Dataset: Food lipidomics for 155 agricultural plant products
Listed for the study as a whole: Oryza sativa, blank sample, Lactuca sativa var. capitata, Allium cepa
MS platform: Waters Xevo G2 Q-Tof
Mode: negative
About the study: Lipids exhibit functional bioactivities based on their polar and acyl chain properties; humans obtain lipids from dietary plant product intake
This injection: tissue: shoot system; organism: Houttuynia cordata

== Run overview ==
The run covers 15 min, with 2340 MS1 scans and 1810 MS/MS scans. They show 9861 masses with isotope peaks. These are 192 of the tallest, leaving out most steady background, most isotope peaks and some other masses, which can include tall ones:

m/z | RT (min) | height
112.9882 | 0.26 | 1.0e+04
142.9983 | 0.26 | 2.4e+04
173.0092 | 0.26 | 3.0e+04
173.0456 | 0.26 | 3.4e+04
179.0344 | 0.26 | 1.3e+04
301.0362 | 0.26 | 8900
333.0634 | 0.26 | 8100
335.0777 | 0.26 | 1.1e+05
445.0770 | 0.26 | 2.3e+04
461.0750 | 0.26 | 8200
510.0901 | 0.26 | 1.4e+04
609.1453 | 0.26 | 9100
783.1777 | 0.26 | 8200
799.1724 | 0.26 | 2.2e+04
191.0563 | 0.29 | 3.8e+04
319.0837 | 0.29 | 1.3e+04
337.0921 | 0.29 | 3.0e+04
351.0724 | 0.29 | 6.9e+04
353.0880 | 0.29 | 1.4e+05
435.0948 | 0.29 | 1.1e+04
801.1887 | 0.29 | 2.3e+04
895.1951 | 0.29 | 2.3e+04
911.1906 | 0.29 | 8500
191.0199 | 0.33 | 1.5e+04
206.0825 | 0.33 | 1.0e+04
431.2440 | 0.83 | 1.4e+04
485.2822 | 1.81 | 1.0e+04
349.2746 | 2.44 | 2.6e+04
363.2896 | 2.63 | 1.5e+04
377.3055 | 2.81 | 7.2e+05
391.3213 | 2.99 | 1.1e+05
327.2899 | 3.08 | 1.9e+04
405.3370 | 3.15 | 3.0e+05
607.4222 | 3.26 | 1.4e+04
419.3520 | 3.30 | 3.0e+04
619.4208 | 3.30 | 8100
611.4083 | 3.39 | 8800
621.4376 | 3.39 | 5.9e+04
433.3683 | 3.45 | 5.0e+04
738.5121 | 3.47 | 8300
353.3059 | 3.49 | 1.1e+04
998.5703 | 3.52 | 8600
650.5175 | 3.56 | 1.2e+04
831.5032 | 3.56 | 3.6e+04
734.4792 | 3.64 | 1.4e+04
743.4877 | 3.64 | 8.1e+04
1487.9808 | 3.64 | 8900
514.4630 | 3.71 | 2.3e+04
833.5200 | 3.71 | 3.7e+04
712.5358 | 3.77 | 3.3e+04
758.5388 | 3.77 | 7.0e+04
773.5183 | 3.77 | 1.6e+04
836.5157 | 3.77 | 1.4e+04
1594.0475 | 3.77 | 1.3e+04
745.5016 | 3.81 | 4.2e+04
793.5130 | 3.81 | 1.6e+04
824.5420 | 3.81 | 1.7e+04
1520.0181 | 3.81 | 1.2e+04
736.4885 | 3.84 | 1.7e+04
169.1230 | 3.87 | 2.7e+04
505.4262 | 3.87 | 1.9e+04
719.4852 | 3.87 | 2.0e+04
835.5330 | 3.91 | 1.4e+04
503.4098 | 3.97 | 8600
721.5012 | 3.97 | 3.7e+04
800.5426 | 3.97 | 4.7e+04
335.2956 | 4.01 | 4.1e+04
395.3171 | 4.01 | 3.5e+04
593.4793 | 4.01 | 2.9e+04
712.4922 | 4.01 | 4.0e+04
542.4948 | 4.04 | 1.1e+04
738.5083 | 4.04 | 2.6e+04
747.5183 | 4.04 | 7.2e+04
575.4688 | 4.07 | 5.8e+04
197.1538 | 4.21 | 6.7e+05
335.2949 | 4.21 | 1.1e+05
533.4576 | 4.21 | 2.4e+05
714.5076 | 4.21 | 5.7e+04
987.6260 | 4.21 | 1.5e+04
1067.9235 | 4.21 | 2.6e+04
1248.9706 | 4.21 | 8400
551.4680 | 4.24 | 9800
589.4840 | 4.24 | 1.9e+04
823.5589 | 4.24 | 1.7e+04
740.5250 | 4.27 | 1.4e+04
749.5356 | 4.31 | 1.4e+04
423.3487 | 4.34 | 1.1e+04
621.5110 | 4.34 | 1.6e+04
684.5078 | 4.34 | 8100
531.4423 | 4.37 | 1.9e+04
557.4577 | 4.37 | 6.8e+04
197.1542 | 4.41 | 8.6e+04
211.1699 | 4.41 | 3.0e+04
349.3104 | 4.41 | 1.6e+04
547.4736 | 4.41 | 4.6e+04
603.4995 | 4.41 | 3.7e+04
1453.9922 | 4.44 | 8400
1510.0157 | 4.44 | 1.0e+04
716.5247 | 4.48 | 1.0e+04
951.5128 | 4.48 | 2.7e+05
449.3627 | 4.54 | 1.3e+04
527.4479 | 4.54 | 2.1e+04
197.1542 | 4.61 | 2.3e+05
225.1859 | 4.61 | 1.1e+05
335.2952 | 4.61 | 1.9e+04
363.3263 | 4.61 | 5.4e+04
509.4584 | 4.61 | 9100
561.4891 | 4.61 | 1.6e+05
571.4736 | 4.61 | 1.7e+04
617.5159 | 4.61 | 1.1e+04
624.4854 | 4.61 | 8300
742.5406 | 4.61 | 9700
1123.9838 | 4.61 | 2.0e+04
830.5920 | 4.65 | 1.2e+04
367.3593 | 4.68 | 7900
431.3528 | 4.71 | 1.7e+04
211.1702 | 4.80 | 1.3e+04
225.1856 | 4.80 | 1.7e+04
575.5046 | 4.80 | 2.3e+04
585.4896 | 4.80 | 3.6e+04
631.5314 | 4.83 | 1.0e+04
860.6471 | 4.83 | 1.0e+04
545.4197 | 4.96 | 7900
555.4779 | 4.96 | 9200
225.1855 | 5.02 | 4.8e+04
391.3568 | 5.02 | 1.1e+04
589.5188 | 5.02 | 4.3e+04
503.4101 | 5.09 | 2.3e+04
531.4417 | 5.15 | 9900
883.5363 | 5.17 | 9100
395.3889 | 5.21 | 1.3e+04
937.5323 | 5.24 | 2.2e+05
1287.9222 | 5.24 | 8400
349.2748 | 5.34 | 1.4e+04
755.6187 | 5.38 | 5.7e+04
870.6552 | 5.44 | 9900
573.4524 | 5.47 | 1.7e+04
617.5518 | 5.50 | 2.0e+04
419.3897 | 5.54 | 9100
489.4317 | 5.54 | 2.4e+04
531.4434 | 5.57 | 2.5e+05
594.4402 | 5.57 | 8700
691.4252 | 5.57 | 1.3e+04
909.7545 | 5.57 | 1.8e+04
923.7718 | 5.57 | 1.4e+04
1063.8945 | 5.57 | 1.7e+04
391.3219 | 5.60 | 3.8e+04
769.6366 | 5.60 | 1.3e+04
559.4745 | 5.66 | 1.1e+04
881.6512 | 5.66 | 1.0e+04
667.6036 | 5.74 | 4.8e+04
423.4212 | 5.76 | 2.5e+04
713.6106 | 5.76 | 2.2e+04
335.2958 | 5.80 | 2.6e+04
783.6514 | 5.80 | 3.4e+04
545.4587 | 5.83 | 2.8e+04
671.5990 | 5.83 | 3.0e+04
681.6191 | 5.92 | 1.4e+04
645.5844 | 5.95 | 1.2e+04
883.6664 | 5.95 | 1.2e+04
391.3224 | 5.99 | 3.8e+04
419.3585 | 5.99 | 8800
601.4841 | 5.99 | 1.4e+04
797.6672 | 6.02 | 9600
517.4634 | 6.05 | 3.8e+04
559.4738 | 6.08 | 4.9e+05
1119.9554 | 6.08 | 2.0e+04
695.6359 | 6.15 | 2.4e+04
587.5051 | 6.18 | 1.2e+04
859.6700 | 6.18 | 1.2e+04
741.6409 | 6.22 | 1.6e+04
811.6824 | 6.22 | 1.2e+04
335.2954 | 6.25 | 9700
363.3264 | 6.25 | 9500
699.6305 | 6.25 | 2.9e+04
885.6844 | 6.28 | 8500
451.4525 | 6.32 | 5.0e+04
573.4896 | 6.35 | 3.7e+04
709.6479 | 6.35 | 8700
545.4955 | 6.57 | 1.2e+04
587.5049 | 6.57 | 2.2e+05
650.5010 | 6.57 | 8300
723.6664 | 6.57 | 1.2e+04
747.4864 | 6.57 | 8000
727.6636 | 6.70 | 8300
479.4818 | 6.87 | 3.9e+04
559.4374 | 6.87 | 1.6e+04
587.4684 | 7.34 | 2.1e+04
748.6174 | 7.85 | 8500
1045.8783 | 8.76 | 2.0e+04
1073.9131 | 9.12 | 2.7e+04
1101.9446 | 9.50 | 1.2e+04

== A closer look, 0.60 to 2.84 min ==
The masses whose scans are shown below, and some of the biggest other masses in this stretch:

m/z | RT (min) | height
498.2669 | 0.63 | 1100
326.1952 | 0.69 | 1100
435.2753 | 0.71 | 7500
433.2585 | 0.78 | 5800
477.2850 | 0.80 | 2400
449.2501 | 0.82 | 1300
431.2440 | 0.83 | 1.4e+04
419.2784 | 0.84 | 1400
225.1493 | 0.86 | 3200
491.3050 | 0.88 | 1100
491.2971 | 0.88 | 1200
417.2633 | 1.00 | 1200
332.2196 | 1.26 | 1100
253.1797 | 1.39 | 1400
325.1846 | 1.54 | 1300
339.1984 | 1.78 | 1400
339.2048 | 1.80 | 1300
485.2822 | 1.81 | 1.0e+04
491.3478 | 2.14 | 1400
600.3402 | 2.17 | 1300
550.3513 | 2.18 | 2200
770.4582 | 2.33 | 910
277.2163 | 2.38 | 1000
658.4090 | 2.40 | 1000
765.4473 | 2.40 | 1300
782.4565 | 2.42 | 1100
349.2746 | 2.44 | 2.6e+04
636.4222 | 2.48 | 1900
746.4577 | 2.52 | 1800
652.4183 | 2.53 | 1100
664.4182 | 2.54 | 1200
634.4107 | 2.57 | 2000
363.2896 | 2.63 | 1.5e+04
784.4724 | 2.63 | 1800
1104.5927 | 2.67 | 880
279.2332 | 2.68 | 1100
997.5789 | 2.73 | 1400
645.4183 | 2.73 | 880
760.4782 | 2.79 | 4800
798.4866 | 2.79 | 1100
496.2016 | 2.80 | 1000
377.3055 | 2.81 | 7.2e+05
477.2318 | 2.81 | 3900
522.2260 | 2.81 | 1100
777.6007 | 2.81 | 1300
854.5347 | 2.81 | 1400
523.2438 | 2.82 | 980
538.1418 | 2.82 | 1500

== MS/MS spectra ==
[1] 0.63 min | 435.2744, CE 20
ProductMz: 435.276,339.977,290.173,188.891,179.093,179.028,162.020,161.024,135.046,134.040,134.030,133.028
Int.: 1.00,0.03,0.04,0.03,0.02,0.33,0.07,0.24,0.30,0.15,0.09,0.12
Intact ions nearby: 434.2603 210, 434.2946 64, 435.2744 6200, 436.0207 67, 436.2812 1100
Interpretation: Ion C25H39O6-, likely [M-H]- of C25H40O6; structure open.
Candidates for C25H40O6 [M-H]-, with the chance of each:
O=C(C=Cc1ccc(O)c(O)c1)OC(CCCCCCO)CCCCCCCCCO (0.20)
not listed (0.80)
Peak assignments:
133.028 C8H5O2-
135.046 C8H7O2-
161.024 C9H5O3-
179.093 C7H15O5-
435.276 C25H39O6- (precursor)

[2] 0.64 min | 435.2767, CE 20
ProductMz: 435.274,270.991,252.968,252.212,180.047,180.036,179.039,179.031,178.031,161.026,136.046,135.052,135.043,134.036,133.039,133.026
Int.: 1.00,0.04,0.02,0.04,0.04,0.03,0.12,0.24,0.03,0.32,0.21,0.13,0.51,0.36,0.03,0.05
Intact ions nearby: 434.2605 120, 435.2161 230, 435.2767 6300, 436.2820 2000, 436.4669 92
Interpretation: Tentative composition C25H39O6-. A better scan would help confirm this. Some main peaks are unassigned, so the spectrum may be mixed.

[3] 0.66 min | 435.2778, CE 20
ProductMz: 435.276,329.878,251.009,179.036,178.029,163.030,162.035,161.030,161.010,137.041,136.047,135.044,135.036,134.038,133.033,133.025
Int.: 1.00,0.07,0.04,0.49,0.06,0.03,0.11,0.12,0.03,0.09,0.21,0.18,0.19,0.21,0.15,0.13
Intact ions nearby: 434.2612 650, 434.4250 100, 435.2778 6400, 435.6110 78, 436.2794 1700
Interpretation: Tentative composition C25H39O6-. A better scan would help confirm this.

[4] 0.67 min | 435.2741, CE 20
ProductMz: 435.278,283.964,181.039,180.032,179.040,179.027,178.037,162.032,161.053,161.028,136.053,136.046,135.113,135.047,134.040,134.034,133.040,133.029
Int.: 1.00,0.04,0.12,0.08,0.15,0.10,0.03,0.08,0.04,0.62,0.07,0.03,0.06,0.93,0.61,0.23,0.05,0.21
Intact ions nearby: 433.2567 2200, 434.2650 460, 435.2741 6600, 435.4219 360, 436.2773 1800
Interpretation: Ion C25H39O6-, likely [M-H]- of C25H40O6; structure open. Some main peaks are unassigned, so the spectrum may be mixed.

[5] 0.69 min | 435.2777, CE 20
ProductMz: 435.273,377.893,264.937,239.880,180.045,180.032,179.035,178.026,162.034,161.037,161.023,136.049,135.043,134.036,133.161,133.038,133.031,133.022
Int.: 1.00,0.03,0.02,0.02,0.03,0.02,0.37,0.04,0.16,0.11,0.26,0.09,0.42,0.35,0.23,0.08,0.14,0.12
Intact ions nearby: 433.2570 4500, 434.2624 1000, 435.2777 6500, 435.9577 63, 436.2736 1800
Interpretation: Tentative composition C25H39O6-. A better scan would help confirm this.

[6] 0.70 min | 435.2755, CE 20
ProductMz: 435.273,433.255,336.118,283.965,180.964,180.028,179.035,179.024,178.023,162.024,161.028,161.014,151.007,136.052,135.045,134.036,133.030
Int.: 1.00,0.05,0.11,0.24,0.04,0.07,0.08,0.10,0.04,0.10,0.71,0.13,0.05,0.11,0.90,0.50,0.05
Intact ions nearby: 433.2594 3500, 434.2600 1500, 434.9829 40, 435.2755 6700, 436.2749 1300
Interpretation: Tentative composition C25H39O6-. A better scan would help confirm this.

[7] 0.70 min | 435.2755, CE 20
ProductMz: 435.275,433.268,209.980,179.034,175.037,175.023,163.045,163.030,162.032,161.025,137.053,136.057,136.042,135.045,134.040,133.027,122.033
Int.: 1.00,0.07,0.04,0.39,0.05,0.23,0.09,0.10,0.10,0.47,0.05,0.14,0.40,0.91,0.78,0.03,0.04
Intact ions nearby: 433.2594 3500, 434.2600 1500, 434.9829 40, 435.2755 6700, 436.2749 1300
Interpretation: Ion C25H39O6-, likely [M-H]- of C25H40O6; structure open. A better scan would help confirm this.
Candidates for C25H40O6 [M-H]-, with the chance of each:
O=C(C=Cc1ccc(O)c(O)c1)OC(CCCCCCO)CCCCCCCCCO (0.12)
not listed (0.88)
Peak assignments:
135.045 C8H7O2-
161.025 C9H5O3-
162.032 C9H6O3-•
179.034 C9H7O4-

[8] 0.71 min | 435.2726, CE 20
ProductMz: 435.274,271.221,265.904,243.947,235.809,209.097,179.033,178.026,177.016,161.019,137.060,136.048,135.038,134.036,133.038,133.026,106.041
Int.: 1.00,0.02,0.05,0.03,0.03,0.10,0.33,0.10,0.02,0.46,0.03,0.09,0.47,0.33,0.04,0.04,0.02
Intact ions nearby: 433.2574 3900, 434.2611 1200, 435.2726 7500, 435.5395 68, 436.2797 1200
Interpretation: Tentative composition C25H39O6-. A better scan would help confirm this.

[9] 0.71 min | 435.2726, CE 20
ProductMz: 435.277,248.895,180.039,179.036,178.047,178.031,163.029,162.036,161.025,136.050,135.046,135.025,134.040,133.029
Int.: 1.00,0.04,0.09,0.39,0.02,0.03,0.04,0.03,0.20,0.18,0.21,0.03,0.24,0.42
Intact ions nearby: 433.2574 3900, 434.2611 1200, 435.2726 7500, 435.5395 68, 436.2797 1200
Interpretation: Ion C25H39O6-, likely [M-H]- of C25H40O6; structure open.
Candidates for C25H40O6 [M-H]-, with the chance of each:
O=C(C=Cc1ccc(O)c(O)c1)OC(CCCCCCO)CCCCCCCCCO (0.21)
not listed (0.79)
Peak assignments:
133.029 C8H5O2-
135.046 C8H7O2-
161.025 C9H5O3-
179.036 C9H7O4-
435.277 C25H39O6- (precursor)

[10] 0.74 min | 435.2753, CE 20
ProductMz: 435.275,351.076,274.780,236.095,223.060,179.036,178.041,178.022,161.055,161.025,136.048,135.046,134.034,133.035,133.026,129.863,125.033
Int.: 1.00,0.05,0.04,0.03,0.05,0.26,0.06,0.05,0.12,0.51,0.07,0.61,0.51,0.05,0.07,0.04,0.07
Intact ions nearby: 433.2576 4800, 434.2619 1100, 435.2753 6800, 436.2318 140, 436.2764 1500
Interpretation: Ion C25H39O6-, likely [M-H]- of C25H40O6; structure open. A better scan would help confirm this.
Candidates for C25H40O6 [M-H]-, with the chance of each:
O=C(C=Cc1ccc(O)c(O)c1)OC(CCCCCCO)CCCCCCCCCO (0.12)
not listed (0.88)
Peak assignments:
135.046 C8H7O2-
161.025 C9H5O3-
223.060 C11H11O5-
435.275 C25H39O6- (precursor)

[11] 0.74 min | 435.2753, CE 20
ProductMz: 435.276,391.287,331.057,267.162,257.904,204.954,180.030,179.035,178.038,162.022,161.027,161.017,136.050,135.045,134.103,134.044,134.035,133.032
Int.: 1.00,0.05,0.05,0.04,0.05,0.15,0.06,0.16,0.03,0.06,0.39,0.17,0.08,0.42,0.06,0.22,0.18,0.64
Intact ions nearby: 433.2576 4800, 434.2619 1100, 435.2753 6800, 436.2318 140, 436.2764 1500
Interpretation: Ion C25H39O6-, likely [M-H]- of C25H40O6; structure open. Some main peaks are unassigned, so the spectrum may be mixed.

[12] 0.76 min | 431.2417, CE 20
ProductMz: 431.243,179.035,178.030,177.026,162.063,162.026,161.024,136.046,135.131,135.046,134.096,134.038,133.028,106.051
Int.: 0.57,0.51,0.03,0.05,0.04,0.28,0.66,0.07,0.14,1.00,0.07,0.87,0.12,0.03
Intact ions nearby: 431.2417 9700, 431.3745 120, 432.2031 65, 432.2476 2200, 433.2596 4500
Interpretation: Ion C25H35O6-, likely [M-H]- of C25H36O6; structure open.
Peak assignments:
134.038 C8H6O2-•
135.046 C8H7O2-
161.024 C9H5O3-
179.035 C9H7O4-
431.243 C25H35O6- (precursor)

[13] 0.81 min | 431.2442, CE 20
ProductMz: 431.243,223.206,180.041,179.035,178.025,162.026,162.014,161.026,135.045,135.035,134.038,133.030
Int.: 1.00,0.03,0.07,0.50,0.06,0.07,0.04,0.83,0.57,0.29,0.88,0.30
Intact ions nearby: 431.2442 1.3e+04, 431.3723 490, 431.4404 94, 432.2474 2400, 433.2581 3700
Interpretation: Ion C25H35O6-, likely [M-H]- of C25H36O6; structure open.
Peak assignments:
133.030 C8H5O2-
134.038 C8H6O2-•
135.045 C8H7O2-
179.035 C9H7O4-
431.243 C25H35O6- (precursor)

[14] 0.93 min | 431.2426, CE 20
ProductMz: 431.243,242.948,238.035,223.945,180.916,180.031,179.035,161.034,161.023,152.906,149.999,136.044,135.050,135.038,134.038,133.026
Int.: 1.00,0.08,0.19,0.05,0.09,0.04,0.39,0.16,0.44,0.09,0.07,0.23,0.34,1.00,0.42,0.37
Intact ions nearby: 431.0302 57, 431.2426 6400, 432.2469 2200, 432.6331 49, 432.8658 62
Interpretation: Composition C25H35O6-; not identified further. A better scan would help confirm this. Some main peaks are unassigned, so the spectrum may be mixed.

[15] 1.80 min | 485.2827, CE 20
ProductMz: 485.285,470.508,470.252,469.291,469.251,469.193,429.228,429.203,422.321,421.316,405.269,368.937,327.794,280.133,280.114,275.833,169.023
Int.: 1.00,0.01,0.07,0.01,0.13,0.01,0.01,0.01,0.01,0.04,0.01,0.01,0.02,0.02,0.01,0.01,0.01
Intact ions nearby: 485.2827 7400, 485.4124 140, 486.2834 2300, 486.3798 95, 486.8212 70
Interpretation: Tentative composition C29H42O4P-. This spectrum alone may not be enough to confirm it.

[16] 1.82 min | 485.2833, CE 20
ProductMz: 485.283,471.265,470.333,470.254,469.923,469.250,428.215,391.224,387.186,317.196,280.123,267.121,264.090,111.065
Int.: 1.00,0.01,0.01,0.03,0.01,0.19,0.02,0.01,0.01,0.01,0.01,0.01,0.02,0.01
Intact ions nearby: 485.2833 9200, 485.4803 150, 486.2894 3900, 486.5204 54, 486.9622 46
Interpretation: Tentative composition C29H42O4P-. This spectrum alone may not be enough to confirm it.
Candidates for C29H43O4P [M-H]-, with the chance of each:
CC(C)(C)c1cc2c(c(C(C)(C)C)c1)OP(=O)(O)Oc1c(cc(C(C)(C)C)cc1C(C)(C)C)C2 (0.33)
not listed (0.67)
Peak assignments:
469.250 C28H38O4P-
485.283 C29H42O4P- (precursor)

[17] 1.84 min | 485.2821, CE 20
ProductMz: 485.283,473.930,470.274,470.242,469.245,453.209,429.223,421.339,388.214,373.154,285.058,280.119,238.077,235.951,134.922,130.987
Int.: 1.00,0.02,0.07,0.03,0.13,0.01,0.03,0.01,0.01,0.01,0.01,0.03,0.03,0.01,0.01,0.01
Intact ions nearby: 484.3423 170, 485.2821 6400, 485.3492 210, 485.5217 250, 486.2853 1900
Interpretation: Tentative composition C29H42O4P-. This spectrum alone may not be enough to confirm it.

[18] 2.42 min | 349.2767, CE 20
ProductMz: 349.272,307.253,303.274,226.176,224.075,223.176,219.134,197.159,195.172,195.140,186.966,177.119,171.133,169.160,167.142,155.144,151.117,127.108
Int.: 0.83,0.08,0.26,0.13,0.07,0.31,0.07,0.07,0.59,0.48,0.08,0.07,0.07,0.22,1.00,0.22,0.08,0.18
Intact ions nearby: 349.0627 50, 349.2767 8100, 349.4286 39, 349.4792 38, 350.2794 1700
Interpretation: Composition C22H37O3-; not identified further. A better scan would help confirm this.

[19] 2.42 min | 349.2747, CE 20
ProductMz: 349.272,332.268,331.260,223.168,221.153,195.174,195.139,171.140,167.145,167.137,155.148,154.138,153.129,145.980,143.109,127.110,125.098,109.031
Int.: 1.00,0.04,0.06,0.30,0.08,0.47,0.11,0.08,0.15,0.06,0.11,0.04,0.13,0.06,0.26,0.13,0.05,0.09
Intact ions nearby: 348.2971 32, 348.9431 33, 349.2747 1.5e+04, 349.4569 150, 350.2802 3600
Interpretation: Composition C22H37O3-; not identified further. A better scan would help confirm this.
Peak assignments:
125.098 C8H13O-
153.129 C10H17O-
167.145 C11H19O-
171.140 C10H19O2-
195.139 C12H19O2-
195.174 C13H23O-
221.153 C14H21O2-
349.272 C22H37O3- (precursor)

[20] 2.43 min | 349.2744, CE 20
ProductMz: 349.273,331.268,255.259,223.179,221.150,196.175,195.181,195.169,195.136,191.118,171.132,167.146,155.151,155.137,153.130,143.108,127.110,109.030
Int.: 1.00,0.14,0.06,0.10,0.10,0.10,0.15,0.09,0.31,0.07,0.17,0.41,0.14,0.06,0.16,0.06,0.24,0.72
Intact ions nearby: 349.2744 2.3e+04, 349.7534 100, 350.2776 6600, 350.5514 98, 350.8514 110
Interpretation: Tentative composition C22H37O3-.

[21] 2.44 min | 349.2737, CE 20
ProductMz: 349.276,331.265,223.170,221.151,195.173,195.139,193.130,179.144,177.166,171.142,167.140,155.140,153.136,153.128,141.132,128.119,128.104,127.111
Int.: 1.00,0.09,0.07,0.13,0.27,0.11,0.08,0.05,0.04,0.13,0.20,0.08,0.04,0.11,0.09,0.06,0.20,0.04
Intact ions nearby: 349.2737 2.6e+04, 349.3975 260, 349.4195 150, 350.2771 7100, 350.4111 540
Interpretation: Composition C22H37O3-; not identified further. A better scan would help confirm this.

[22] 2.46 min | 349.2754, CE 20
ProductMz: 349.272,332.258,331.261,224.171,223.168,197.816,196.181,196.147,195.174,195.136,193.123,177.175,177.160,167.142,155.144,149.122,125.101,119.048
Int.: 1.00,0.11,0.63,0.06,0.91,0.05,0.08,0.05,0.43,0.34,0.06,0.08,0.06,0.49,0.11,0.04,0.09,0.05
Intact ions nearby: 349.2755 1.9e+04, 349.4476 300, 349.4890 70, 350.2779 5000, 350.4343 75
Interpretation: Composition C22H37O3-; not identified further.
Peak assignments:
155.144 C10H19O-
193.123 C12H17O2-
195.174 C13H23O-
223.168 C14H23O2-
331.261 C22H35O2-
349.272 C22H37O3- (precursor)

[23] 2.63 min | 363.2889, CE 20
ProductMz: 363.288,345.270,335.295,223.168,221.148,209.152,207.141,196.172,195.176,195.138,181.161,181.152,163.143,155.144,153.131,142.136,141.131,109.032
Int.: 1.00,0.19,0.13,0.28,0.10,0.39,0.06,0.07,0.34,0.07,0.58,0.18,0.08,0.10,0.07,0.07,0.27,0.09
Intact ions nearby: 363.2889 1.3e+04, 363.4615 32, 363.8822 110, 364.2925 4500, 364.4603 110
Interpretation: Tentative composition C23H39O3-. A better scan would help confirm this.

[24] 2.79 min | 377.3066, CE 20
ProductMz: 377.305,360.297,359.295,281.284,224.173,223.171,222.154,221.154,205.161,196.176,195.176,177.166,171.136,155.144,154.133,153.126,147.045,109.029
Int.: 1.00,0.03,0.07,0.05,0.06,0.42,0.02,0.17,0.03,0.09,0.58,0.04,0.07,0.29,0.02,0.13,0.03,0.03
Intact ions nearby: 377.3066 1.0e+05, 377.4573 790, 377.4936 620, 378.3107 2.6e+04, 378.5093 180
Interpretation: Composition C24H41O3-; not identified further.
Peak assignments:
109.029 C6H5O2-
147.045 C9H7O2-
155.144 C10H19O-
195.176 C13H23O-
221.154 C14H21O2-
223.171 C14H23O2-
281.284 C19H37O-
359.295 C24H39O2-
377.305 C24H41O3- (precursor)

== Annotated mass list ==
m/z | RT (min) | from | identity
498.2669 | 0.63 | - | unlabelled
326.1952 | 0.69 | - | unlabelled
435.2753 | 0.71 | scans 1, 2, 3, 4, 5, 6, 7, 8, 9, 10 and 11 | probably C25H40O6 [M-H]-
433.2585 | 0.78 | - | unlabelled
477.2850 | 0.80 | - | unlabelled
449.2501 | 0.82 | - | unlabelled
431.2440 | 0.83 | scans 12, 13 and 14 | probably C25H36O6 [M-H]-
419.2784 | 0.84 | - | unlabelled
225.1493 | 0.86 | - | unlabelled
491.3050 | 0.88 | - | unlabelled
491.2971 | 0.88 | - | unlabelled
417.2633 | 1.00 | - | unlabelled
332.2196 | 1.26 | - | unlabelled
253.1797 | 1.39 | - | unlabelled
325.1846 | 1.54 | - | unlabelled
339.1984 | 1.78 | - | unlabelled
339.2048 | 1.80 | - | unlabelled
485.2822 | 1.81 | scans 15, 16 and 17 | tentatively C29H42O4P-
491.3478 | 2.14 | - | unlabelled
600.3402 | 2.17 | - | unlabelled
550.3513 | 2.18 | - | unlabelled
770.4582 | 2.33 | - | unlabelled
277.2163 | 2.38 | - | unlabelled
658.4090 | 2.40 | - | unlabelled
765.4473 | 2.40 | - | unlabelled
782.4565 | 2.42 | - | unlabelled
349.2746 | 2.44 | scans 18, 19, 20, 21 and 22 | probably C22H37O3-
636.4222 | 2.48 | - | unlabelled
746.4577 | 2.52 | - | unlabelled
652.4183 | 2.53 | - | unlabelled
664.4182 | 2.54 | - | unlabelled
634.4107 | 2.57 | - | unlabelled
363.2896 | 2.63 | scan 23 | tentatively C23H39O3-
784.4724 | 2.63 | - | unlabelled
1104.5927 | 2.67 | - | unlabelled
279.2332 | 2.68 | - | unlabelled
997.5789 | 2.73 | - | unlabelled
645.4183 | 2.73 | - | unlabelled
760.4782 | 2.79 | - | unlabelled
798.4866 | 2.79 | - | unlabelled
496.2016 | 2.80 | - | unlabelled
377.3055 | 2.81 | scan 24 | C24H41O3-
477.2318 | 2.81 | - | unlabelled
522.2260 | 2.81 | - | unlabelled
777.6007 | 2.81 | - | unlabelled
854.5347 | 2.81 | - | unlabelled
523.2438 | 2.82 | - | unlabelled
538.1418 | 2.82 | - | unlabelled